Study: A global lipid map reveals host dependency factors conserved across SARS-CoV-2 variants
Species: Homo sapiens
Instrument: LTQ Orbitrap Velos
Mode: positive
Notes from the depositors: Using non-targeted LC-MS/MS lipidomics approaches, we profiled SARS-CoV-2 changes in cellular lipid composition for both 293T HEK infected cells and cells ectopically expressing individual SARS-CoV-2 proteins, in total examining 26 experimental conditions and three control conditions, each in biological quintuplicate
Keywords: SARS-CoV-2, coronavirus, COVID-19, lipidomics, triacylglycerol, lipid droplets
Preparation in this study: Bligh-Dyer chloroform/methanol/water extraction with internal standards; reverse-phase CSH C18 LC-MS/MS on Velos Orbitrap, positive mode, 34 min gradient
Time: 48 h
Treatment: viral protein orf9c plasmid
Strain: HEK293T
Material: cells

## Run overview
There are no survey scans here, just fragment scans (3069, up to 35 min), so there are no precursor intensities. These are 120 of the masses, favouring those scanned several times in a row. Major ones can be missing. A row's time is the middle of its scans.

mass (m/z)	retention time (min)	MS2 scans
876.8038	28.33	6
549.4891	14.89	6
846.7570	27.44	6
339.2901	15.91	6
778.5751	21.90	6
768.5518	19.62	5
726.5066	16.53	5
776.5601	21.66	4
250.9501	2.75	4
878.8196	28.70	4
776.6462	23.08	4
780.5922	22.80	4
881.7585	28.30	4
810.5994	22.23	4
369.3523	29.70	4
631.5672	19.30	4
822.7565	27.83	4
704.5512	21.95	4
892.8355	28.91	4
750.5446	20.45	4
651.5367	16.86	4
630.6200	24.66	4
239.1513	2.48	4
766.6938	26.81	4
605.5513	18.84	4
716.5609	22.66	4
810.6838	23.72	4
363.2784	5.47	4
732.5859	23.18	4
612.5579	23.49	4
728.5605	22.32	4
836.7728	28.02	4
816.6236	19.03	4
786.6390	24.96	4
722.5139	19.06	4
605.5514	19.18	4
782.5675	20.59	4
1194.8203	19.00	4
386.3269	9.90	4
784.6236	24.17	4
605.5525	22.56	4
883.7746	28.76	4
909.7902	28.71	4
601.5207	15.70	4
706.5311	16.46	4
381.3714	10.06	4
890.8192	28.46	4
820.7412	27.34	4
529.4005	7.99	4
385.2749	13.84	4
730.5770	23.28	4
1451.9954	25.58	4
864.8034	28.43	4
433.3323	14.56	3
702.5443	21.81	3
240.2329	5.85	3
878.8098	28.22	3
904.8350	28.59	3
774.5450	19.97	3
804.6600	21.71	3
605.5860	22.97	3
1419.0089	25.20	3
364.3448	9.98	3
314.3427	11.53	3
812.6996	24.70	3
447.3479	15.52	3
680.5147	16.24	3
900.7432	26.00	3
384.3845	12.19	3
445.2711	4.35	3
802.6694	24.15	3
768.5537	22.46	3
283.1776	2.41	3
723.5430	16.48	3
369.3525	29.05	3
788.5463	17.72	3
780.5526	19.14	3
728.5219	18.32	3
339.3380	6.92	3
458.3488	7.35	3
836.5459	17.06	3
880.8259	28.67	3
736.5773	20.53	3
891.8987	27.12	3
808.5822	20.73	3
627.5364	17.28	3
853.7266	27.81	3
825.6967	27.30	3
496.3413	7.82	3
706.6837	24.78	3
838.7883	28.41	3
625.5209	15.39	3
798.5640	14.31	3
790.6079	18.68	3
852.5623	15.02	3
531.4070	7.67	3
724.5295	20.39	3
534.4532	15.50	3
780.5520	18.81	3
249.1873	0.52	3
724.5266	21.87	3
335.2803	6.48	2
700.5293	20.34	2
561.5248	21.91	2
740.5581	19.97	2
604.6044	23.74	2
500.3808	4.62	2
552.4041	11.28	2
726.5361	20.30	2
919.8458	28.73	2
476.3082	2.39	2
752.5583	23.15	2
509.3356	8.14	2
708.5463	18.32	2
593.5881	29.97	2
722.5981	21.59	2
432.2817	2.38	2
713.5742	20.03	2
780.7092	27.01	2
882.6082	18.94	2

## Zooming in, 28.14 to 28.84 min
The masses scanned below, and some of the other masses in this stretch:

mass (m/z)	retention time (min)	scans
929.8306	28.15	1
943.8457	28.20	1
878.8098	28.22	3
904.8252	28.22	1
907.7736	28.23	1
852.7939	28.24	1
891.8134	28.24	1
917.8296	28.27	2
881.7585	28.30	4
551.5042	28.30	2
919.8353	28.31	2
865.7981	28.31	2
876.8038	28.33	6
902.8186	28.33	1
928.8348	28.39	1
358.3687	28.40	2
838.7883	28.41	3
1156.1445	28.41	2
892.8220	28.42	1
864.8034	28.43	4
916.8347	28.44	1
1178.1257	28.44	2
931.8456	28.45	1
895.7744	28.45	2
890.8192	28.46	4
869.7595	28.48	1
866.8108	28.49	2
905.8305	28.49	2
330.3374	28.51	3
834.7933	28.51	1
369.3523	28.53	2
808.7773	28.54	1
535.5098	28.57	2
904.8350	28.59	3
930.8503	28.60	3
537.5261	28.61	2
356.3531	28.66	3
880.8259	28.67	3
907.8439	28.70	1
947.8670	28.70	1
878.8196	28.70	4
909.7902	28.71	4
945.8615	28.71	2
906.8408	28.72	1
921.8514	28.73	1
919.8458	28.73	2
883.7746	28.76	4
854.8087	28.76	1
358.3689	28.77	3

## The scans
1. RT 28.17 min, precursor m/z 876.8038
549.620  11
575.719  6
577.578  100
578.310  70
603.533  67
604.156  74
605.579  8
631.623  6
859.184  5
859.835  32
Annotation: Composition C55H106NO6+; not identified further.

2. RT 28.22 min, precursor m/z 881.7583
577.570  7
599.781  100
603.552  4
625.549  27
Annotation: Composition C55H102NaO6+; not identified further. This scan alone may not settle the call. Much of the strong signal is not assigned to this ion.

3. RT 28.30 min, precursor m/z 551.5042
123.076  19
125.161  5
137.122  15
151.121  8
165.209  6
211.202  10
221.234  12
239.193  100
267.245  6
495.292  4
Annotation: Composition C35H67O4+; not identified further. This scan alone may not settle the call. Much of the strong signal is not assigned to this ion.

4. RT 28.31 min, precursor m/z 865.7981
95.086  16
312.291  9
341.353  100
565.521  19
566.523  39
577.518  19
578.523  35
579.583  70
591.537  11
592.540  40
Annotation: Tentative composition C53H105N2O6+. This scan alone may not settle the call. Estimated probability 0.77.
Peaks:
  m/z 95.086 C7H11+
  m/z 312.291 C19H38NO2+
  m/z 341.353 C21H45N2O+
  m/z 565.521 C36H69O4+
  m/z 577.518 C32H69N2O6+
  m/z 579.583 C37H75N2O2+
  m/z 591.537 C38H71O4+

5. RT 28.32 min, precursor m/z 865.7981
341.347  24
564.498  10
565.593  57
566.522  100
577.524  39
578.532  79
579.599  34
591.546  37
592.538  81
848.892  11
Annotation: Tentative composition C53H105N2O6+. This scan alone may not settle the call.

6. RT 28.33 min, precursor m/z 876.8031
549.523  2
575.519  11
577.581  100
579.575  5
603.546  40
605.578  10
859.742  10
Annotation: Tentative composition C55H106NO6+. Estimated probability 0.68.
Peaks:
  m/z 579.575 C38H75O3+

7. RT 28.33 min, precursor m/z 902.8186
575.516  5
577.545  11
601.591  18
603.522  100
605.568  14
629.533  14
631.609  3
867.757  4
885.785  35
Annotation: Composition C57H108NO6+; not identified further. Estimated probability 0.97. Likely class: Glycerolipids. This scan alone may not settle the call.
Peaks:
  m/z 601.591 C41H77O2+
  m/z 603.522 C38H69NO4+•

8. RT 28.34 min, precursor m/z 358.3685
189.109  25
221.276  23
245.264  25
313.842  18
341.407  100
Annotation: Tentative composition C22H48NO2+.

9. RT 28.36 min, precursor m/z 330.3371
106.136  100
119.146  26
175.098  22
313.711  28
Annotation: Composition C20H44NO2+; not identified further. Much of the strong signal is not assigned to this ion.

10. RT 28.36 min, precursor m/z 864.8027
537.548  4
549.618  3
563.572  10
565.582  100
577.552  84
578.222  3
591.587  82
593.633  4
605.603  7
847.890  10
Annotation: Tentative composition C54H106NO6+. This scan alone may not settle the call.

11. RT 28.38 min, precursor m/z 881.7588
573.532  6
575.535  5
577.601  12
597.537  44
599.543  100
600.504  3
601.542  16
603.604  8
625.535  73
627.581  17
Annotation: Composition C55H102NaO6+; not identified further. This scan alone may not settle the call.

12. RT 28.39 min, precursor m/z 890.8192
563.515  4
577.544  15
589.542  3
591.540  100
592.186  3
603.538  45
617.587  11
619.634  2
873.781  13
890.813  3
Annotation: Tentative composition C56H108NO6+.

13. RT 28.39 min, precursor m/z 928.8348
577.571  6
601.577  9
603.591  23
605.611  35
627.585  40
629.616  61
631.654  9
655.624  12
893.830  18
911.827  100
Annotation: Tentative composition C59H110NO6+.

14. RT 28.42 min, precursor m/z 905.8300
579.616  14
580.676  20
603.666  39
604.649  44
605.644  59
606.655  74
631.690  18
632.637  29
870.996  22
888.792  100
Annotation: Tentative composition C56H109N2O6+. Another ion of the same compound would help confirm this.

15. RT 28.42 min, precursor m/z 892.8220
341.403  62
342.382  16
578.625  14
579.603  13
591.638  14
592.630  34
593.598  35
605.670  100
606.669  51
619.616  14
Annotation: Tentative composition C56H108NO6+. The selected precursor is its M+2 isotope peak.

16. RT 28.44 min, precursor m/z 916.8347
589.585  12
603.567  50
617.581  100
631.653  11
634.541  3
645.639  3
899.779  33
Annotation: Tentative composition C58H110NO6+.

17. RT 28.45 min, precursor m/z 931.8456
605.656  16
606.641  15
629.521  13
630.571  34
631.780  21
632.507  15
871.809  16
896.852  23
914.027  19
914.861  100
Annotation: Tentative composition C58H111N2O6+. Another ion of the same compound would help confirm this.

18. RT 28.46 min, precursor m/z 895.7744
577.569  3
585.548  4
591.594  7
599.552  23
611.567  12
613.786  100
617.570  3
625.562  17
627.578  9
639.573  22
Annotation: Composition C56H104NaO6+; not identified further. This scan alone may not settle the call.

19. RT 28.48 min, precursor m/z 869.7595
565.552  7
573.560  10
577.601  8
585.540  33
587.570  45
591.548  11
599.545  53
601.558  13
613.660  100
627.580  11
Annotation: Tentative composition C56H101O6+. This scan alone may not settle the call.

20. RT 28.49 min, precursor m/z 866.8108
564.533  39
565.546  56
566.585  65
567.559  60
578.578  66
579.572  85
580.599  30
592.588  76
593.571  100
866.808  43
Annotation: Composition C54H106NO6+; not identified further. The selected precursor is its M+2 isotope peak.

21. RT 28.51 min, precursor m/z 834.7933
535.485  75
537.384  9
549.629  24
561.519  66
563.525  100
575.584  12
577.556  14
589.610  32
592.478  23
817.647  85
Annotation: Tentative composition C53H104NO5+.

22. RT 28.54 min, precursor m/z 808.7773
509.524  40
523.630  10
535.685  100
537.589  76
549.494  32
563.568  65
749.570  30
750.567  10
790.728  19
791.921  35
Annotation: Tentative composition C51H102NO5+.

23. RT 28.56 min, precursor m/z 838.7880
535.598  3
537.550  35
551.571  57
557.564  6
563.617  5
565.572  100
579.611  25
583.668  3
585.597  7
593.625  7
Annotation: Tentative composition C52H104NO6+. This scan alone may not settle the call.

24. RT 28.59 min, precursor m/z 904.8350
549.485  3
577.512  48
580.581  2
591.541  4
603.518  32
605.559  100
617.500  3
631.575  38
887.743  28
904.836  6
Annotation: Composition C57H110NO6+; not identified further.

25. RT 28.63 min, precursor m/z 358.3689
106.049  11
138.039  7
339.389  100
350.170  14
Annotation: Composition C22H48NO2+; not identified further.

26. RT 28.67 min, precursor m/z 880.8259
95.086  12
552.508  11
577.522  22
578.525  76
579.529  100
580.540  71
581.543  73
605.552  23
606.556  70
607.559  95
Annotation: Composition C55H108NO6+; not identified further. The selected precursor is its M+2 isotope peak.

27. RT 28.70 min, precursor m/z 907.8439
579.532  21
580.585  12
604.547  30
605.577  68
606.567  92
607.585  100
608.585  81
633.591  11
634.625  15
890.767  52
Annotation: Tentative composition C56H111N2O6+. Another ion of the same compound would help confirm this.

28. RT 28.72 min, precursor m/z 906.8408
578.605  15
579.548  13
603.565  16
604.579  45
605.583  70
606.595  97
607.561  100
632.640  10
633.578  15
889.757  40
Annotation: Composition C57H110NO6+; not identified further. The selected precursor is its M+2 isotope peak.

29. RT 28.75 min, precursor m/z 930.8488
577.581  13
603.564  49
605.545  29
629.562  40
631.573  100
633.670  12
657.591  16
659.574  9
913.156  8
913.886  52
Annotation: Composition C59H112NO6+; not identified further.

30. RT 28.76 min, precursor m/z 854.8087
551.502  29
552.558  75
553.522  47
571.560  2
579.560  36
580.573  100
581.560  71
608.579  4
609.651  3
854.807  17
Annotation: Tentative composition C53H106NO6+. The selected precursor is its M+2 isotope peak.

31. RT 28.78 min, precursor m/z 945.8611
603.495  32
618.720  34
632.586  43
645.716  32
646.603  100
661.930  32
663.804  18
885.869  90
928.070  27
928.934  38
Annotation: Tentative composition C59H113N2O6+. Another ion of the same compound would help confirm this.

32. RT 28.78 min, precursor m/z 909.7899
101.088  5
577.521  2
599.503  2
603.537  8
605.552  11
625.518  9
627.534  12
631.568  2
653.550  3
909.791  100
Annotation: C57H106NaO6+; most likely C57H106O6 as [M+Na]+. No structure assigned. Estimated probability 0.97. Likely class: Glycerolipids.
Peaks:
  m/z 577.521 C37H69O4+
  m/z 599.503 C37H68NaO4+
  m/z 603.537 C39H71O4+
  m/z 605.552 C39H73O4+
  m/z 625.518 C39H70NaO4+
  m/z 653.550 C41H74NaO4+
  m/z 909.791 C57H106NaO6+ (precursor)

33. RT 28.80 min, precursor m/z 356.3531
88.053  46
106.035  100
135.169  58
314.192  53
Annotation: Composition C22H46NO2+; not identified further.

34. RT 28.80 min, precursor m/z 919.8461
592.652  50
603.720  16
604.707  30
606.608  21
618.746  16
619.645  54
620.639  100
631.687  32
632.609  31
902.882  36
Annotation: Tentative composition C57H111N2O6+. Another ion of the same compound would help confirm this.

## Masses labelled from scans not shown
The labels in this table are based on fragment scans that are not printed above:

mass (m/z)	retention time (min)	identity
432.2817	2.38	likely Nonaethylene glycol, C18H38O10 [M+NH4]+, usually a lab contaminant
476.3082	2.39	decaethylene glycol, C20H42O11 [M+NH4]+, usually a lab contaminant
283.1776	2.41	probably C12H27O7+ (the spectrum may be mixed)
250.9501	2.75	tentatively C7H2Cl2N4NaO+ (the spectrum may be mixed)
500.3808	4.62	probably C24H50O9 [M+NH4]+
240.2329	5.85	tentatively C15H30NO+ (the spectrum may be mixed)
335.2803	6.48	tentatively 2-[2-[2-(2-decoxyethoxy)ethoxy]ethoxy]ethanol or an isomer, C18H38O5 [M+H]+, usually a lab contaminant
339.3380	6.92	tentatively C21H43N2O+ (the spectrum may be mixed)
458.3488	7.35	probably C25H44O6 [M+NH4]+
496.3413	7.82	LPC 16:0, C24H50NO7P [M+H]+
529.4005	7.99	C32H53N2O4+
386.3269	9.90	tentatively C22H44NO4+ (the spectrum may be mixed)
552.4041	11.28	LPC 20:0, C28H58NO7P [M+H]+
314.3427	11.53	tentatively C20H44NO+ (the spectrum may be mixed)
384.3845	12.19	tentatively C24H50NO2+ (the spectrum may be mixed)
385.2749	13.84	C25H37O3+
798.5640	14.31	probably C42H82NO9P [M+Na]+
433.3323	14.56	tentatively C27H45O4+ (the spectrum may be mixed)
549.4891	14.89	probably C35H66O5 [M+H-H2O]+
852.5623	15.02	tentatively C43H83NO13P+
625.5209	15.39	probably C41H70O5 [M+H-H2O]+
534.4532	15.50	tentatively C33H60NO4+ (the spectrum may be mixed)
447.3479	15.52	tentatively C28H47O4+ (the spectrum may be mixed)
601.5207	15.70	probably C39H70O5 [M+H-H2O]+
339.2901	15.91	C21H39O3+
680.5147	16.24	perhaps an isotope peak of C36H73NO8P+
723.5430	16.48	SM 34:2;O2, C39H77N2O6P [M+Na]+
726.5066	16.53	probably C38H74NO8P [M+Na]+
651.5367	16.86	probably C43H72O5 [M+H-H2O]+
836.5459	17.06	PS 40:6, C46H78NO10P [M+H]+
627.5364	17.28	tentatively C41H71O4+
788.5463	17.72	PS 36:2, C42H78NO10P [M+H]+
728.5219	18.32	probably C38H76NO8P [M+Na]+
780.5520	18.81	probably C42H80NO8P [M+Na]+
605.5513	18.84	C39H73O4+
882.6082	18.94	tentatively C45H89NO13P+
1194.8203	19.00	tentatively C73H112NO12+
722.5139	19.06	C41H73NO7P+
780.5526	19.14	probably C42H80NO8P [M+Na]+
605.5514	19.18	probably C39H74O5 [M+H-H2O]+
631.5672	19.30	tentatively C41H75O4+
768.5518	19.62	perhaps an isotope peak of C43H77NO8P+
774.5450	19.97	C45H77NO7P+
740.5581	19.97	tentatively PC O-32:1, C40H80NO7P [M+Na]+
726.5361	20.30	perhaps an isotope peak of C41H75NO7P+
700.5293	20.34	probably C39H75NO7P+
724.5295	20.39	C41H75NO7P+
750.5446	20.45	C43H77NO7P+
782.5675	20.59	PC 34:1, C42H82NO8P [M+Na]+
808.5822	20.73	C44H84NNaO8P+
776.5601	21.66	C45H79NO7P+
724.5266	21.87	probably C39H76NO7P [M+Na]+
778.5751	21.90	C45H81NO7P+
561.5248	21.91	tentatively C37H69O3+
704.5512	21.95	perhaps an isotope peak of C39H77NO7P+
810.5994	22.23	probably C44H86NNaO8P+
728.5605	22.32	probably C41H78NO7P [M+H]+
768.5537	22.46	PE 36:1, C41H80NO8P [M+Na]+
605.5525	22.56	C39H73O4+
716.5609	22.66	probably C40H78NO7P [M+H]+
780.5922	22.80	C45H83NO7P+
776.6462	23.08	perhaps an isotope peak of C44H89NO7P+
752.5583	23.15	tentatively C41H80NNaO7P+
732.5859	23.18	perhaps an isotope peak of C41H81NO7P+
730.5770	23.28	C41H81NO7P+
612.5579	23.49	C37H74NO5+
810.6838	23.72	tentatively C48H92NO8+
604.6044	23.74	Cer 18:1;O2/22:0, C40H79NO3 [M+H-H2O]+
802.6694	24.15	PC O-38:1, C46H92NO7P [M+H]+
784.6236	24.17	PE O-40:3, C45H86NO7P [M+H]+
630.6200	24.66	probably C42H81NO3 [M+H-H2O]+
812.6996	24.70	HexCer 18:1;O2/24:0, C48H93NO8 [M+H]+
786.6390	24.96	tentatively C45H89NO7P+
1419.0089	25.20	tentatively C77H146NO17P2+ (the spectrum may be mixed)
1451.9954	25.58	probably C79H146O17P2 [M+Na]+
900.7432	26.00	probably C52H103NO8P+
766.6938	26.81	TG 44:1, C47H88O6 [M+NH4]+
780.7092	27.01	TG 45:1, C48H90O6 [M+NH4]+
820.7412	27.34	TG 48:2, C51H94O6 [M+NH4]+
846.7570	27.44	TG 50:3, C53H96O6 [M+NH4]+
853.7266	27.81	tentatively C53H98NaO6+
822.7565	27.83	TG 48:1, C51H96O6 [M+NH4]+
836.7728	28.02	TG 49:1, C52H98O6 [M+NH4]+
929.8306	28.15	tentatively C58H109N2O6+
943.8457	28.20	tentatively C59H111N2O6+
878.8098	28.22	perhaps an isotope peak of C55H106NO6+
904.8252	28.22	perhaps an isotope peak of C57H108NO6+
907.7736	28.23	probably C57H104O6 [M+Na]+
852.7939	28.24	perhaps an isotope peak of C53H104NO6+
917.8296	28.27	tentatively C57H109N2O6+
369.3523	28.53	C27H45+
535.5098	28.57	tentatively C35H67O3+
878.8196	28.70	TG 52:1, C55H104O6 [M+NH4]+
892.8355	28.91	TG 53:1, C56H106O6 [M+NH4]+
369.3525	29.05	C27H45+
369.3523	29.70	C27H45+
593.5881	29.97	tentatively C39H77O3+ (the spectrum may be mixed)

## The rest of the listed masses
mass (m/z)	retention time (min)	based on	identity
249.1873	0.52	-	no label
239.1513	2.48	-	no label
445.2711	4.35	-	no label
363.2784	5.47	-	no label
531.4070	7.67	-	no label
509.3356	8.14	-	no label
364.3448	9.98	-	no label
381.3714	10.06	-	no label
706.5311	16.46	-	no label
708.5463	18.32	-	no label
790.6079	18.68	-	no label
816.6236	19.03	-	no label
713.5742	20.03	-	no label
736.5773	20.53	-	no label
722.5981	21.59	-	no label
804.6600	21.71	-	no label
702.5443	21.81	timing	probably [M+H]+ of the molecule that gives 724.5266 (C39H76NO7P)
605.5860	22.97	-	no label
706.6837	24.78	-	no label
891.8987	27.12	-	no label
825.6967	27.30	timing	probably [M+Na]+ of the molecule that gives 820.7412 (TG 48:2)
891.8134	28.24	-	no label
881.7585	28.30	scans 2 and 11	probably C55H102NaO6+ (the spectrum may be mixed)
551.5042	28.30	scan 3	probably C35H67O4+ (the spectrum may be mixed)
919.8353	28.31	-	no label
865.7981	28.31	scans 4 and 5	tentatively C53H105N2O6+
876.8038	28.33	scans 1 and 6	probably C55H106NO6+
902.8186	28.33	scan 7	probably C57H108NO6+
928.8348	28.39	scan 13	tentatively C59H110NO6+
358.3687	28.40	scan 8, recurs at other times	tentatively C22H48NO2+ (perhaps background, or a peak's tail)
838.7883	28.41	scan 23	tentatively C52H104NO6+
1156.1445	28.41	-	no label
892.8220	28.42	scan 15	perhaps an isotope peak of C56H108NO6+
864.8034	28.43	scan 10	tentatively C54H106NO6+
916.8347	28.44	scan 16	tentatively C58H110NO6+
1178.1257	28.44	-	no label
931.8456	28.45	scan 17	tentatively C58H111N2O6+
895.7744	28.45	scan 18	probably C56H104NaO6+
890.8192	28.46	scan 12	tentatively C56H108NO6+
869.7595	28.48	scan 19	tentatively C56H101O6+
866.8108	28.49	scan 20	perhaps an isotope peak of C54H106NO6+
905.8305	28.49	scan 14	tentatively C56H109N2O6+
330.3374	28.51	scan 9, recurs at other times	probably C20H44NO2+ (the spectrum may be mixed) (perhaps background, or a peak's tail)
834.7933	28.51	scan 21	tentatively C53H104NO5+
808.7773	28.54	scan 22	tentatively C51H102NO5+
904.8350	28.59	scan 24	probably C57H110NO6+
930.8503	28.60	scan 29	probably C59H112NO6+
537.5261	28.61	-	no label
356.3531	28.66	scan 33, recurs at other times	probably C22H46NO2+ (perhaps background, or a peak's tail)
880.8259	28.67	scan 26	perhaps an isotope peak of C55H108NO6+
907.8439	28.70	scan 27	tentatively C56H111N2O6+
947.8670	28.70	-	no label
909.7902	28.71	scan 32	probably C57H106O6 [M+Na]+
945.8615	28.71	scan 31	tentatively C59H113N2O6+
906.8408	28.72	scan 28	perhaps an isotope peak of C57H110NO6+
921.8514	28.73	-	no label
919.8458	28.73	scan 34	tentatively C57H111N2O6+
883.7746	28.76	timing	probably [M+Na]+ of the molecule that gives 878.8196 (TG 52:1)
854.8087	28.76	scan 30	perhaps an isotope peak of C53H106NO6+
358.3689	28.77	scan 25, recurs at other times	probably C22H48NO2+ (perhaps background, or a peak's tail)

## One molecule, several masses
- At 21.87 min, 2 masses probably come from one molecule, C39H76NO7P: 724.5266 [M+Na]+ and 702.5443 [M+H]+.
- At 27.34 min, 2 masses probably come from one molecule, TG 48:2 (C51H94O6): 820.7412 [M+NH4]+ and 825.6967 [M+Na]+.
- At 28.70 min, 2 masses probably come from one molecule, TG 52:1 (C55H104O6): 878.8196 [M+NH4]+ and 883.7746 [M+Na]+.